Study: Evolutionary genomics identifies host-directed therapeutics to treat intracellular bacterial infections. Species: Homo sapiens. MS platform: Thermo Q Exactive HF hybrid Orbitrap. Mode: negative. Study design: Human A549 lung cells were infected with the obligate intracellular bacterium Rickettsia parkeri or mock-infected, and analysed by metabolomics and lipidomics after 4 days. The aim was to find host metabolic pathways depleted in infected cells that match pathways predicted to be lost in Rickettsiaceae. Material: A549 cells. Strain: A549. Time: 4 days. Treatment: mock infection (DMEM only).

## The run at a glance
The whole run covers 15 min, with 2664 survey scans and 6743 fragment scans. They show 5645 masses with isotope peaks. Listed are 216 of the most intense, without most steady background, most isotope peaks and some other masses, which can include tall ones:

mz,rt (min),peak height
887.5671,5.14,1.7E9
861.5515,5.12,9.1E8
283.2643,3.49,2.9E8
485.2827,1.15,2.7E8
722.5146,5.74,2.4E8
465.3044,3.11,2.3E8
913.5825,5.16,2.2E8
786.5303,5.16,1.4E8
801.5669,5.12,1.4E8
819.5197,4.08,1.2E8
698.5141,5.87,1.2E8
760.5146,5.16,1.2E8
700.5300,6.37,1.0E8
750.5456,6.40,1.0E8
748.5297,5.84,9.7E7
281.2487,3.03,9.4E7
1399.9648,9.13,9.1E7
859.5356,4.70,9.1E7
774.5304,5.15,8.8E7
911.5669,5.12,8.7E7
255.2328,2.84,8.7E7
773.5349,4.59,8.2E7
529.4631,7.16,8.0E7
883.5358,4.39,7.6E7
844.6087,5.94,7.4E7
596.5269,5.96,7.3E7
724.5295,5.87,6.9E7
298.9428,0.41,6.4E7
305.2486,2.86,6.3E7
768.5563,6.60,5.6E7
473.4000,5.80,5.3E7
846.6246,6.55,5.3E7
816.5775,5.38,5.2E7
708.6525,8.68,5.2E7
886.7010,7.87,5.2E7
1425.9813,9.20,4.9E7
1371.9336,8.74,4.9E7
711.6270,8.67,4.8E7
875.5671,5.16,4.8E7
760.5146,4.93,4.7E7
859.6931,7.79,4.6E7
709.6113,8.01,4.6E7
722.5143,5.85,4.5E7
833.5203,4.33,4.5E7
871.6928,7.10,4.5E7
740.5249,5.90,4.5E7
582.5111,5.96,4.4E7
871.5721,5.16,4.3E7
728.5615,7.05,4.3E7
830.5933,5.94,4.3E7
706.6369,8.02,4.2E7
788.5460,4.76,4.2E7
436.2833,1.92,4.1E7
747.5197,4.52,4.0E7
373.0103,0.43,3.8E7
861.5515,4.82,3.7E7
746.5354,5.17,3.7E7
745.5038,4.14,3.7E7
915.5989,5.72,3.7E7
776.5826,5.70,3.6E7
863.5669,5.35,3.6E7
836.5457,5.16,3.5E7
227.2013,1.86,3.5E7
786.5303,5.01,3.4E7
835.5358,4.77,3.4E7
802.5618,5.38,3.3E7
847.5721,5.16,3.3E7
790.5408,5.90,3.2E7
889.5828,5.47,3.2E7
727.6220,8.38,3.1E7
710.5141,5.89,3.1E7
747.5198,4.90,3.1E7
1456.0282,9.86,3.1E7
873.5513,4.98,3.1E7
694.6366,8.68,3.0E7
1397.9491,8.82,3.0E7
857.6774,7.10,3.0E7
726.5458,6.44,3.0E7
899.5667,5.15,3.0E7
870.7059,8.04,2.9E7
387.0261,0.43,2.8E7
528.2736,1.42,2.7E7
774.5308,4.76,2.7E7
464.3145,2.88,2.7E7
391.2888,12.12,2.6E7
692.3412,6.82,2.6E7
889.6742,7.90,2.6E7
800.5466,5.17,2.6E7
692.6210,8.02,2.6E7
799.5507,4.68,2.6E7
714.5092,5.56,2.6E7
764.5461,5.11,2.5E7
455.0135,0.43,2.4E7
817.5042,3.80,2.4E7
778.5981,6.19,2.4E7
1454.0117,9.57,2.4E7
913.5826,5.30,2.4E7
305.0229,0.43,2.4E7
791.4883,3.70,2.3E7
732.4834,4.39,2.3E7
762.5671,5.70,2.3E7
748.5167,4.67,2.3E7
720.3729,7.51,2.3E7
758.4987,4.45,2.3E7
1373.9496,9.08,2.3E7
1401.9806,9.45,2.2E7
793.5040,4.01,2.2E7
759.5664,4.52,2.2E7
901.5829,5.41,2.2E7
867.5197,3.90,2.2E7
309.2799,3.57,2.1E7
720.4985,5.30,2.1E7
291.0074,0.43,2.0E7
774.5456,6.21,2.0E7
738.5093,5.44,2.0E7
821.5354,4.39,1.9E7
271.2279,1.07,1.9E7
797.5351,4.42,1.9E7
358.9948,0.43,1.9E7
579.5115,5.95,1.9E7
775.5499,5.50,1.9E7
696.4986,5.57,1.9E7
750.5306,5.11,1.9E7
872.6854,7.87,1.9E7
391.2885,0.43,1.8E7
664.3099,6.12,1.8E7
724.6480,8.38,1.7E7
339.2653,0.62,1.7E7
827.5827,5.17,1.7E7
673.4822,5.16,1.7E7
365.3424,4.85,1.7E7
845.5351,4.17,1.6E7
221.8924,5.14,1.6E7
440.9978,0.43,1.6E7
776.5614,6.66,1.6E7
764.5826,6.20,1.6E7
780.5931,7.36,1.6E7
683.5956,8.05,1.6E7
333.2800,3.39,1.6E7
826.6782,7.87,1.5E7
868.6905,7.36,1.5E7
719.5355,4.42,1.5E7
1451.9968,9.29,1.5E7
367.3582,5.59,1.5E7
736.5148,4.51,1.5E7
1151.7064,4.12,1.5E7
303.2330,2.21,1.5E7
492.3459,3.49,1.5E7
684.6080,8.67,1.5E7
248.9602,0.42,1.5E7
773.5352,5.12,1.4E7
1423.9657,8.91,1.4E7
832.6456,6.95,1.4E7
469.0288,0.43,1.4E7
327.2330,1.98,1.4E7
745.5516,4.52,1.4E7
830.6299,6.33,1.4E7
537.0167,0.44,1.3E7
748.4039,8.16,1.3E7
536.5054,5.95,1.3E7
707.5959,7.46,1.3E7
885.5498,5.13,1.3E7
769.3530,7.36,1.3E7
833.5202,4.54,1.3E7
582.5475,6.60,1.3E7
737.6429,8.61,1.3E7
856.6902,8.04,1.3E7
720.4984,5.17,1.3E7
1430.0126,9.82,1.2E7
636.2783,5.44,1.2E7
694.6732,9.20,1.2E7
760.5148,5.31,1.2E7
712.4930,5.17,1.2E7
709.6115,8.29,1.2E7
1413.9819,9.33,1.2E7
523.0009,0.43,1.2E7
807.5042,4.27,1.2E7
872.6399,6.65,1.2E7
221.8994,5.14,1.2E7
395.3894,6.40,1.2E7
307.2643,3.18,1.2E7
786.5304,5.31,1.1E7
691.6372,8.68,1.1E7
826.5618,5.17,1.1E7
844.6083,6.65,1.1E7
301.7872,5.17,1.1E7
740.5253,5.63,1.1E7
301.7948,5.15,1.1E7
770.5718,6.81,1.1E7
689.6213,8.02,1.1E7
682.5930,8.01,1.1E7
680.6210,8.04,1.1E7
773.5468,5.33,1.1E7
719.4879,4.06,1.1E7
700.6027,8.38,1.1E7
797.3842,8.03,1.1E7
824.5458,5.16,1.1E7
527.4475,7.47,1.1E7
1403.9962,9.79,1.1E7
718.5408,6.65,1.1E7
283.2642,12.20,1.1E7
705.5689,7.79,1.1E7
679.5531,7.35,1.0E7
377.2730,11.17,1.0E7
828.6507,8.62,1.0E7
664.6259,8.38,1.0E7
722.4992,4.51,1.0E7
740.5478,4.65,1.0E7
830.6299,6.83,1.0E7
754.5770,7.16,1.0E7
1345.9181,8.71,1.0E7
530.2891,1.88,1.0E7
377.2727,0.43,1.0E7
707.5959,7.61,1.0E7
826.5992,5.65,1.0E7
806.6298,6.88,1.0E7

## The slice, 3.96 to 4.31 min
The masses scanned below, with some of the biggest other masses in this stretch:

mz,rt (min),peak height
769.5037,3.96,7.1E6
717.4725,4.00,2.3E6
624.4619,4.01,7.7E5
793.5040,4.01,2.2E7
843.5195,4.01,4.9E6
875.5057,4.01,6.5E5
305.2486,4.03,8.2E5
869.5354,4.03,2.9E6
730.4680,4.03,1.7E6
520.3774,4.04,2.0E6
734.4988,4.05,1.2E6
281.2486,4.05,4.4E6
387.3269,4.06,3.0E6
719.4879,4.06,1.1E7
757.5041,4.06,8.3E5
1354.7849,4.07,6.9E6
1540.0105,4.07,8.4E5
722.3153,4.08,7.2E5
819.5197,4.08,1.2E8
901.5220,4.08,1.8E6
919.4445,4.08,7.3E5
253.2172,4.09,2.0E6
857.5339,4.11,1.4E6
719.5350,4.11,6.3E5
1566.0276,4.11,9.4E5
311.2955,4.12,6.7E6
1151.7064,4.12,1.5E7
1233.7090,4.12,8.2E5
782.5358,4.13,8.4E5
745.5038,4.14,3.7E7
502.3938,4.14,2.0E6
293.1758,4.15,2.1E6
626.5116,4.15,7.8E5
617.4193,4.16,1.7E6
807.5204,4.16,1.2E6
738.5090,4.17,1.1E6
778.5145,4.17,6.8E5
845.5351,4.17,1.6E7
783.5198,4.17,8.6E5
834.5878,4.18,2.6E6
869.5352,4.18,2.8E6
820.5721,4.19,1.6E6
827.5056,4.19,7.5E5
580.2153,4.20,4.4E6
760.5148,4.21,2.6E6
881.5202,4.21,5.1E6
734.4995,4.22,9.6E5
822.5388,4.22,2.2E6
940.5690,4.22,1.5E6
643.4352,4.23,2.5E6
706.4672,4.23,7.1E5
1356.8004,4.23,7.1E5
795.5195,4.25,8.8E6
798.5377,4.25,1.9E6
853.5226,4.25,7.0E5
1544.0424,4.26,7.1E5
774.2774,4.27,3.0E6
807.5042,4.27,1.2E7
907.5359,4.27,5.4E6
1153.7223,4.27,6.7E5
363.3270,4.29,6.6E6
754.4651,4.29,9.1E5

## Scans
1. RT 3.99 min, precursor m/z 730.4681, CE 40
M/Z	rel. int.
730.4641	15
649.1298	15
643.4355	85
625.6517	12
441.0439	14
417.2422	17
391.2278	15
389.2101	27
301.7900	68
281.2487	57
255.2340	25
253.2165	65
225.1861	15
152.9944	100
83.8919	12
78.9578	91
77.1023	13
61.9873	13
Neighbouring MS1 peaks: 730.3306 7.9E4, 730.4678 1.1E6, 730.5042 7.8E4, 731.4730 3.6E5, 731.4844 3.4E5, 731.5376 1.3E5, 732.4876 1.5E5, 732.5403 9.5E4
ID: PS 16:1_16:1, C38H70NO10P, [M-H]-; phosphatidylserine by its class-specific fragments. Double-bond positions are not determined.
Peak assignments: m/z 730.4641 precursor | m/z 391.2278 C26H31O3- | m/z 389.2101 C19H34O6P- | m/z 281.2487 C18H33O2- | m/z 253.2165 C16H29O2- | m/z 225.1861 C14H25O2-

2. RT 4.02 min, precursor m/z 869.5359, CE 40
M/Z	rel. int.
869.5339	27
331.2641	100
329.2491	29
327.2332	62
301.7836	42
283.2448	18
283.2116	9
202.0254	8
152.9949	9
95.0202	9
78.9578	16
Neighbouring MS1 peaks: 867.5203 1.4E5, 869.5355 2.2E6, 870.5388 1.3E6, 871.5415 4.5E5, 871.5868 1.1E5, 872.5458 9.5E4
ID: phosphatidylglycerol (or its isomer BMP); PG 44:10; C50H79O10P; [M-H]-.
Peak assignments: m/z 869.5339 precursor | m/z 331.2641 C22H35O2- | m/z 327.2332 C22H31O2- | m/z 152.9949 C3H6O5P-

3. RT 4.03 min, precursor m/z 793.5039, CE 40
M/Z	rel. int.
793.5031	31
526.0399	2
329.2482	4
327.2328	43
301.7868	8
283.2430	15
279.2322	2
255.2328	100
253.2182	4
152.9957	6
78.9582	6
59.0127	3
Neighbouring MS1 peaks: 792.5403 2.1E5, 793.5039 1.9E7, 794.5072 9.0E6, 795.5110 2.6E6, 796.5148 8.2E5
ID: Fragments are those of a phosphatidylglycerol (or its isomer BMP). Mass fits PG 16:0_22:6, C44H75O10P, as [M-H]-.
Peak assignments: m/z 793.5031 precursor | m/z 329.2482 C22H33O2- | m/z 327.2328 C22H31O2- | m/z 283.2430 C21H31- | m/z 255.2328 C16H31O2- | m/z 152.9957 C3H6O5P- | m/z 78.9582 O3P-

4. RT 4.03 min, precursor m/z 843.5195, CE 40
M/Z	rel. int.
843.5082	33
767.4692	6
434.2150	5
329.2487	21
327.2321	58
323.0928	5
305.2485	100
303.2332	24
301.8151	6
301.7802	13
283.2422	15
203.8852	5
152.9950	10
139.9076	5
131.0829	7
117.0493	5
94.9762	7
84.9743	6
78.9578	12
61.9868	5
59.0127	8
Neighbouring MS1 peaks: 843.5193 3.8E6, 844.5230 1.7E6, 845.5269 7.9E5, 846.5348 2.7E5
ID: phosphatidylglycerol (or its isomer BMP); PG 42:9; C48H77O10P; [M-H]-.
Peak assignments: m/z 843.5082 precursor | m/z 329.2487 C22H33O2- | m/z 327.2321 C22H31O2- | m/z 323.0928 C19H15O5- | m/z 305.2485 C20H33O2- | m/z 303.2332 C20H31O2- | m/z 283.2422 C21H31- | m/z 152.9950 C3H6O5P-

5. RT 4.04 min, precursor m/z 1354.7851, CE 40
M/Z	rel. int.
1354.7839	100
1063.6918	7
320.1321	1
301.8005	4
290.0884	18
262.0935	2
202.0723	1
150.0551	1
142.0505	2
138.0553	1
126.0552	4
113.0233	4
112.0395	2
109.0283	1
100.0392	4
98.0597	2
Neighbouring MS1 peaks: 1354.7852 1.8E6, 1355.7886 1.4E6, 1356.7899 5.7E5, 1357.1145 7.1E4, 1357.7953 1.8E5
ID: Composition C65H116N3O26-; not identified further.
Peak assignments: m/z 1354.7839 precursor | m/z 1063.6918 C59H99O16- | m/z 290.0884 C11H16NO8- | m/z 262.0935 C10H16NO7- | m/z 202.0723 C8H12NO5- | m/z 150.0551 C8H8NO2- | m/z 142.0505 C6H8NO3- | m/z 138.0553 C7H8NO2- | m/z 126.0552 C6H8NO2- | m/z 113.0233 C5H5O3- | m/z 112.0395 C5H6NO2-

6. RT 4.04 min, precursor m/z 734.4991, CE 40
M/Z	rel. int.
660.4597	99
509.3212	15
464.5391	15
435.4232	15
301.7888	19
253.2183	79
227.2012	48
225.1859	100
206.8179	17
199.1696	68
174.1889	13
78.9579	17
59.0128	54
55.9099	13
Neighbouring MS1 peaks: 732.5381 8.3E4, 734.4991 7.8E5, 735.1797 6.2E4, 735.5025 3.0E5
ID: Lipid: PC 28:1 (C36H70NO8P, [M+CH3COO]-). Only the total of carbons and double bonds is known.
Peak assignments: m/z 660.4597 C35H67NO8P- (loss of C3H6O2) | m/z 227.2012 C14H27O2- | m/z 225.1859 C14H25O2- | m/z 199.1696 C12H23O2- | m/z 59.0128 C2H3O2-

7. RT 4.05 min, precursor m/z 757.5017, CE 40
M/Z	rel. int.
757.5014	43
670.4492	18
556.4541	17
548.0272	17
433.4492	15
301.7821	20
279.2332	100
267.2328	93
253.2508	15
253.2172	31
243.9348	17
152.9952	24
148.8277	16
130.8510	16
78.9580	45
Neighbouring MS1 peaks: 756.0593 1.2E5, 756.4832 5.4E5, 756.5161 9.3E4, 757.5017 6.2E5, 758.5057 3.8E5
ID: PG 17:1_18:2, C41H75O10P, [M-H]-; phosphatidylglycerol (or its isomer BMP) by its class-specific fragments.
Peak assignments: m/z 757.5014 precursor | m/z 279.2332 C18H31O2- | m/z 267.2328 C17H31O2- | m/z 253.2172 C16H29O2- | m/z 152.9952 C3H6O5P- | m/z 78.9580 O3P-

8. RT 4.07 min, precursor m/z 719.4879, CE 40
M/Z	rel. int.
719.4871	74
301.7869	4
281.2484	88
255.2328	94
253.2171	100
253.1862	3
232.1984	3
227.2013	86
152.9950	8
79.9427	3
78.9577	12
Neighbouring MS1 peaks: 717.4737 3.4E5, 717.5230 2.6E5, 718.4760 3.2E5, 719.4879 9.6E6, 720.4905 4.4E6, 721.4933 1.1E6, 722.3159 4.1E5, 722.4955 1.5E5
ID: Lipid: PG 32:1 (C38H73O10P, [M-H]-).
Peak assignments: m/z 719.4871 precursor | m/z 281.2484 C18H33O2- | m/z 255.2328 C16H31O2- | m/z 253.2171 C16H29O2- | m/z 227.2013 C14H27O2- | m/z 152.9950 C3H6O5P-

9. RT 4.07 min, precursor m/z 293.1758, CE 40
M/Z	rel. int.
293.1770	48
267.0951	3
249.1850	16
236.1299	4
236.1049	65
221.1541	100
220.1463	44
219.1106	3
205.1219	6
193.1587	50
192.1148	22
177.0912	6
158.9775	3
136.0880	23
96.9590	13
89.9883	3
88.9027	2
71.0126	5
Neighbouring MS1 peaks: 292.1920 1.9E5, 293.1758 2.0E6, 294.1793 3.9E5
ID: Precursor loses CO2 to 249.1850. No confident formula. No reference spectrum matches.

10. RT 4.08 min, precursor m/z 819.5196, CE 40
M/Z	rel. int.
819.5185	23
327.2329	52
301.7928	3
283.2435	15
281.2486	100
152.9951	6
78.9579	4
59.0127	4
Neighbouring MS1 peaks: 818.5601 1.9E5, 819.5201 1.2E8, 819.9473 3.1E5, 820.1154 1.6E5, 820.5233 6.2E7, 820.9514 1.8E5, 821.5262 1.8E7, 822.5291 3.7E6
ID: Level 3: PG 18:1_22:6 | C46H77O10P | [M-H]-.
Peak assignments: m/z 819.5185 precursor | m/z 327.2329 C22H31O2- | m/z 283.2435 C21H31- | m/z 281.2486 C18H33O2- | m/z 152.9951 C3H6O5P-

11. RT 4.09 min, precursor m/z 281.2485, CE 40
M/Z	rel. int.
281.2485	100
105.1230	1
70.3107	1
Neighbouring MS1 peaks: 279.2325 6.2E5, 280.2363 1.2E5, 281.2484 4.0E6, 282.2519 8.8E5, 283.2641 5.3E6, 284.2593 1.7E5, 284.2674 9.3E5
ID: Ion formula probably C18H33O2-. A better scan would help confirm this.

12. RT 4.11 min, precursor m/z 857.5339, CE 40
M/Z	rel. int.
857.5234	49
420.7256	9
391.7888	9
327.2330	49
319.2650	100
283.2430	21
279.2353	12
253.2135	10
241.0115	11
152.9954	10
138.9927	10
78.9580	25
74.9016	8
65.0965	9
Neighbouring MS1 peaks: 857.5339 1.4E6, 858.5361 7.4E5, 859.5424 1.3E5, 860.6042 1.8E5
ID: The fragments point to phosphatidylglycerol (or its isomer BMP): PG 21:3_22:6, C49H79O10P, [M-H]-.
Peak assignments: m/z 857.5234 precursor | m/z 327.2330 C22H31O2- | m/z 283.2430 C21H31- | m/z 241.0115 C6H10O8P- | m/z 152.9954 C3H6O5P- | m/z 78.9580 O3P-

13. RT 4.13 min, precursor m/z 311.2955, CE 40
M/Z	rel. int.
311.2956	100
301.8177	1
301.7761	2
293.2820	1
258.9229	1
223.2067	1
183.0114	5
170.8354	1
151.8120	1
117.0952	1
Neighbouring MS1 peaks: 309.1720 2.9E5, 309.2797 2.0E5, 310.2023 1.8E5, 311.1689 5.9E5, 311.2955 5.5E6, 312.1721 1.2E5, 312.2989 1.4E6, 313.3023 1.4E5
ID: Ion formula probably C20H39O2-. A better scan would help confirm this.

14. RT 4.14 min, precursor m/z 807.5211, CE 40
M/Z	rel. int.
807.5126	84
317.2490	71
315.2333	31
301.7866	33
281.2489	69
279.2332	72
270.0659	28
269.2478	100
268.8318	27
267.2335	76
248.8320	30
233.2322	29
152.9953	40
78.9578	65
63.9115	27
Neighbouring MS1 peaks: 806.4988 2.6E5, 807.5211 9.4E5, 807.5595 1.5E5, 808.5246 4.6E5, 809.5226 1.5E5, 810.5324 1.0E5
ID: Fragments are those of a phosphatidylglycerol (or its isomer BMP). Mass fits PG 39:6, C45H77O10P, as [M-H]-.
Peak assignments: m/z 807.5126 precursor | m/z 317.2490 C21H33O2- | m/z 315.2333 C21H31O2- | m/z 281.2489 C18H33O2- | m/z 279.2332 C18H31O2- | m/z 270.0659 C12H15O5P-• | m/z 269.2478 C17H33O2- | m/z 267.2335 C17H31O2- | m/z 152.9953 C3H6O5P-

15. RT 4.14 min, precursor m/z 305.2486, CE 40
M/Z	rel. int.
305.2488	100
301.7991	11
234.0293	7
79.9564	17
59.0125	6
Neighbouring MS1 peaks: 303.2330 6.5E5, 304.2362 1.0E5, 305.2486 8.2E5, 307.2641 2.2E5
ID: Ion formula probably C20H33O2-. A better scan would help confirm this.

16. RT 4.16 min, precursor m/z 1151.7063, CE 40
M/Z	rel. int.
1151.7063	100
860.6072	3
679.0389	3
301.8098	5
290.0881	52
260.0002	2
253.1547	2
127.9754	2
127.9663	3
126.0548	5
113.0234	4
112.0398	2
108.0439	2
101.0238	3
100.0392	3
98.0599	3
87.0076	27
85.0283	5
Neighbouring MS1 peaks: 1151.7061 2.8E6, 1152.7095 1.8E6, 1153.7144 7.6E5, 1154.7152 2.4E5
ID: Likely formula C57H104N2O21 ([M-H]-, ion C57H103N2O21-).
Peak assignments: m/z 1151.7063 precursor | m/z 860.6072 C46H86NO13- | m/z 290.0881 C11H16NO8- | m/z 253.1547 C13H21N2O3- | m/z 113.0234 C5H5O3- | m/z 112.0398 C5H6NO2- | m/z 101.0238 C4H5O3-

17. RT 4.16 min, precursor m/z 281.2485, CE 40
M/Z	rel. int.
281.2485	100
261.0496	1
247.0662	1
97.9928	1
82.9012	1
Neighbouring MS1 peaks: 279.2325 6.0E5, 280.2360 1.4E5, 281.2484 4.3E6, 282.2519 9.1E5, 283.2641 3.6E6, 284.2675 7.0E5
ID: Ion formula probably C18H33O2-. A better scan would help confirm this.

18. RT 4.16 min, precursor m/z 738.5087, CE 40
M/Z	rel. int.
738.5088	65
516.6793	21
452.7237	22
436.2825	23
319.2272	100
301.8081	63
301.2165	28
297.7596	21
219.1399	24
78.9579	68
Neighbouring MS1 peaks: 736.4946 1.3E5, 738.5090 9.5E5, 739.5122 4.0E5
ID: Likely the lipid PE O-36:5;O (C41H74NO8P, [M-H]-).

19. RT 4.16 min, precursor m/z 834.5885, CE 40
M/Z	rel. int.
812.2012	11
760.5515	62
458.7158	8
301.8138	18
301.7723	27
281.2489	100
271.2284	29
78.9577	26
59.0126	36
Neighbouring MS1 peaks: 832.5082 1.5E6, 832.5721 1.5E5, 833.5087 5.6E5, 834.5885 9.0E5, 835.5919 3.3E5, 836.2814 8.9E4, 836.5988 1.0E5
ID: Ion formula probably C44H85NO11P-.

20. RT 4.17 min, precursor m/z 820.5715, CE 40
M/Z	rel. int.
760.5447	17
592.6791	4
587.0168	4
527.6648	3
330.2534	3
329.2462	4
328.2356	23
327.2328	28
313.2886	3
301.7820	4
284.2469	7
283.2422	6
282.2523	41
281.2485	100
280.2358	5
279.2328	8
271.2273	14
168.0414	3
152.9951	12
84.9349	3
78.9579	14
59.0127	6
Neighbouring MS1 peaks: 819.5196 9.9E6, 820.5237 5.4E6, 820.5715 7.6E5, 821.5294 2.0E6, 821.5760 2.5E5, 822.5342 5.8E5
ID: Tentatively the lipid PC 34:1;O (C42H82NO9P, [M+HCOO]-). The spectrum may be mixed.
Peak assignments: m/z 327.2328 C22H31O2- | m/z 283.2422 C21H31- | m/z 281.2485 C18H33O2- | m/z 279.2328 C18H31O2- | m/z 271.2273 C16H31O3- | m/z 152.9951 C3H6O5P-

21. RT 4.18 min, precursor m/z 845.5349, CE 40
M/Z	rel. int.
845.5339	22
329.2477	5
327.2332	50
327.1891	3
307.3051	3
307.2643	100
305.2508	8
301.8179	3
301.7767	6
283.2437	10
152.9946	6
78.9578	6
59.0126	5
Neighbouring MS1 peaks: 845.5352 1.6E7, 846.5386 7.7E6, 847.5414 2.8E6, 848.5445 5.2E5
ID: PG 20:2_22:6, C48H79O10P, [M-H]-; phosphatidylglycerol (or its isomer BMP) by its class-specific fragments.
Peak assignments: m/z 845.5339 precursor | m/z 329.2477 C22H33O2- | m/z 327.2332 C22H31O2- | m/z 307.2643 C20H35O2- | m/z 152.9946 C3H6O5P-

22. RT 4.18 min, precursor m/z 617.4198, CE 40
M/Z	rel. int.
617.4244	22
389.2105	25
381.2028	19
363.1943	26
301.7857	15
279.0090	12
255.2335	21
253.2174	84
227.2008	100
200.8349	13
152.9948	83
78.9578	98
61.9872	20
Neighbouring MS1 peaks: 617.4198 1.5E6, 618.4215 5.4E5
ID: The fragments point to phosphatidic acid: PA 14:0_16:1, C33H63O8P, [M-H]-.
Peak assignments: m/z 617.4244 precursor | m/z 363.1943 C17H32O6P- | m/z 255.2335 C16H31O2- | m/z 253.2174 C16H29O2- | m/z 227.2008 C14H27O2- | m/z 152.9948 C3H6O5P-

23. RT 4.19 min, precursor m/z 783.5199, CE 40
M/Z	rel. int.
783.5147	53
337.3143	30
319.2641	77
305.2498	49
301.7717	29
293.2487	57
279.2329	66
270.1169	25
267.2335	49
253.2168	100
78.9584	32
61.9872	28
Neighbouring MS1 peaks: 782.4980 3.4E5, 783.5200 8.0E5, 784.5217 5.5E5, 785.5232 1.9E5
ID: Ion formula probably C43H76O10P-.
Peak assignments: m/z 783.5147 precursor | m/z 319.2641 C21H35O2- | m/z 293.2487 C19H33O2- | m/z 279.2329 C18H31O2- | m/z 267.2335 C17H31O2- | m/z 253.2168 C16H29O2- | m/z 78.9584 O3P-

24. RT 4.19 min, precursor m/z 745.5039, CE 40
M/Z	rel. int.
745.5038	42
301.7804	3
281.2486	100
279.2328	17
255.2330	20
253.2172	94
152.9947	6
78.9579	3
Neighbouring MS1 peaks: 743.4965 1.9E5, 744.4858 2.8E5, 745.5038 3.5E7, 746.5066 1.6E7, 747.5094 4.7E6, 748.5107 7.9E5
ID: PG 16:1_18:1, C40H75O10P, [M-H]-; phosphatidylglycerol (or its isomer BMP) by its class-specific fragments.
Peak assignments: m/z 745.5038 precursor | m/z 281.2486 C18H33O2- | m/z 279.2328 C18H31O2- | m/z 255.2330 C16H31O2- | m/z 253.2172 C16H29O2- | m/z 152.9947 C3H6O5P-

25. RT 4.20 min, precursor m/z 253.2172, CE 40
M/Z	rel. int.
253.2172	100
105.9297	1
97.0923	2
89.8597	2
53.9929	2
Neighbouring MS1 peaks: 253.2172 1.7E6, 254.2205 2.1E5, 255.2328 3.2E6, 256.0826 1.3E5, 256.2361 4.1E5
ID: Ion formula probably C16H29O2-. A better scan would help confirm this.

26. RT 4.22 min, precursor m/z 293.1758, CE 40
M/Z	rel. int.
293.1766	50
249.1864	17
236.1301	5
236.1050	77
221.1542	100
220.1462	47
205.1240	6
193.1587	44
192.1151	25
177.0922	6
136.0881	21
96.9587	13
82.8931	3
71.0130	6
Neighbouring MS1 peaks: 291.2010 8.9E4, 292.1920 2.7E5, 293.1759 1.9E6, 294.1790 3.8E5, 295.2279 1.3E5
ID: Formula candidates: C17H25O4- 0.69. Under C17H25O4-: fragment formulas: 249.1864 C16H25O2-, 221.1542 C14H21O2-, 205.1240 C13H17O2-, 193.1587 C13H21O-, 177.0922 C11H13O2-, 71.0130 C3H3O2-. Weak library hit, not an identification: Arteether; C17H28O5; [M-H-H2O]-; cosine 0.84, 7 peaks.

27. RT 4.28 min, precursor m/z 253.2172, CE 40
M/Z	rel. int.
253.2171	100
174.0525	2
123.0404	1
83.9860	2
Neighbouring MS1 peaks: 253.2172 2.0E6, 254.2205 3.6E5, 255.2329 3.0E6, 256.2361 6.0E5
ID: Ion formula probably C16H29O2-. A better scan would help confirm this.

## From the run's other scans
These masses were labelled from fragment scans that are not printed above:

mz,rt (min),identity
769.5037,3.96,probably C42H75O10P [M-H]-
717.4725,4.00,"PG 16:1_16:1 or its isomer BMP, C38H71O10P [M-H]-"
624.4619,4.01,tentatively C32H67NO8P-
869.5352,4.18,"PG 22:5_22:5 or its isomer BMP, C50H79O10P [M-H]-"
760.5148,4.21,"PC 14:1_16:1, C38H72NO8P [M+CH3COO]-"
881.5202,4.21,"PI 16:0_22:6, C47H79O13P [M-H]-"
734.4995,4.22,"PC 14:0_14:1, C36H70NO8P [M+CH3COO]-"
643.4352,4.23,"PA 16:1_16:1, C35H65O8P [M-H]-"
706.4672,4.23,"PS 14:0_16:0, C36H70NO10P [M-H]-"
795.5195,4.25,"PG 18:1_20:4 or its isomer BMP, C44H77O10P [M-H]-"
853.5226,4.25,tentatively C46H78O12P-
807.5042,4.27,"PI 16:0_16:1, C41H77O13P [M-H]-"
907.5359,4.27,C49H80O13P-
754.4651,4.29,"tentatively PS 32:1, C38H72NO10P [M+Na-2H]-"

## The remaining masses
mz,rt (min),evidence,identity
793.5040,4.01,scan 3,"PG 16:0_22:6 or its isomer BMP, C44H75O10P [M-H]-"
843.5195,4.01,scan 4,"PG 42:9 or its isomer BMP, C48H77O10P [M-H]-"
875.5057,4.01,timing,probably [M-H+CH3COONa]- of the molecule that gives 793.5040 (PG 16:0_22:6 or its isomer BMP)
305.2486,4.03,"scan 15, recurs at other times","tentatively C20H33O2- (perhaps background, or a peak's tail)"
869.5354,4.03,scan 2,"PG 44:10 or its isomer BMP, C50H79O10P [M-H]-"
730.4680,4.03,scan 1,"PS 16:1_16:1, C38H70NO10P [M-H]-"
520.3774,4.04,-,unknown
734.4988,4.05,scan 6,"PC 28:1, C36H70NO8P [M+CH3COO]-"
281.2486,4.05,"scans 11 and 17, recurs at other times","tentatively C18H33O2- (perhaps background, or a peak's tail)"
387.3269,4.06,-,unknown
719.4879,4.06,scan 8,"PG 32:1 or its isomer BMP, C38H73O10P [M-H]-"
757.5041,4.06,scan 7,"PG 17:1_18:2 or its isomer BMP, C41H75O10P [M-H]-"
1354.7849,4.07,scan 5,C65H116N3O26-
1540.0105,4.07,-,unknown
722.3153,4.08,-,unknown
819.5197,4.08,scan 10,"PG 18:1_22:6 or its isomer BMP, C46H77O10P [M-H]-"
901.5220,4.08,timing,probably [M-H+CH3COONa]- of the molecule that gives 819.5197 (PG 18:1_22:6 or its isomer BMP)
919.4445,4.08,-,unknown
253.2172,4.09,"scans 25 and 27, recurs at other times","tentatively C16H29O2- (perhaps background, or a peak's tail)"
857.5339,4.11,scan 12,"PG 21:3_22:6 or its isomer BMP, C49H79O10P [M-H]-"
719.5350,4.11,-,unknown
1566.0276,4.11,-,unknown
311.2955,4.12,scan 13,tentatively C20H39O2-
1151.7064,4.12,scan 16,probably C57H104N2O21 [M-H]-
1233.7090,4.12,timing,probably [M-H+CH3COONa]- of the molecule that gives 1151.7064 (C57H104N2O21)
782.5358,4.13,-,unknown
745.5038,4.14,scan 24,"PG 16:1_18:1 or its isomer BMP, C40H75O10P [M-H]-"
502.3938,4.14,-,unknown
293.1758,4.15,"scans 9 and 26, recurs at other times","unknown (perhaps background, or a peak's tail)"
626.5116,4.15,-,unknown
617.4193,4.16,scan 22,"PA 14:0_16:1, C33H63O8P [M-H]-"
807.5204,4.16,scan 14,"PG 39:6 or its isomer BMP, C45H77O10P [M-H]-"
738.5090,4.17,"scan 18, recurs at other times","likely PE O-36:5;O, C41H74NO8P [M-H]- (perhaps background, or a peak's tail)"
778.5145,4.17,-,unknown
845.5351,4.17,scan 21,"PG 20:2_22:6 or its isomer BMP, C48H79O10P [M-H]-"
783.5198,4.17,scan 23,tentatively C43H76O10P-
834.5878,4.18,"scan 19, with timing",probably [M+CH3COO]- of the molecule that gives 820.5721 (tentatively PC 34:1;O)
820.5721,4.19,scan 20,"tentatively PC 34:1;O, C42H82NO9P [M+HCOO]- (the spectrum may be mixed)"
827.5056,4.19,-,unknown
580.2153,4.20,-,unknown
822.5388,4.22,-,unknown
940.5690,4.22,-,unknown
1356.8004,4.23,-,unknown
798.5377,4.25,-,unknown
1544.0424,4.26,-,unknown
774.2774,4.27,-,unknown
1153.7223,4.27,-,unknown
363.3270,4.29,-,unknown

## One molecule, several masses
- At 4.01 min, 2 masses probably come from one molecule, PG 16:0_22:6 or its isomer BMP (C44H75O10P): 793.5040 [M-H]- and 875.5057 [M-H+CH3COONa]-.
- At 4.08 min, 2 masses probably come from one molecule, PG 18:1_22:6 or its isomer BMP (C46H77O10P): 819.5197 [M-H]- and 901.5220 [M-H+CH3COONa]-.
- At 4.12 min, 2 masses probably come from one molecule, C57H104N2O21: 1151.7064 [M-H]- and 1233.7090 [M-H+CH3COONa]-.
- At 4.19 min, 2 masses probably come from one molecule, tentatively PC 34:1;O (C42H82NO9P): 820.5721 [M+HCOO]- and 834.5878 [M+CH3COO]-.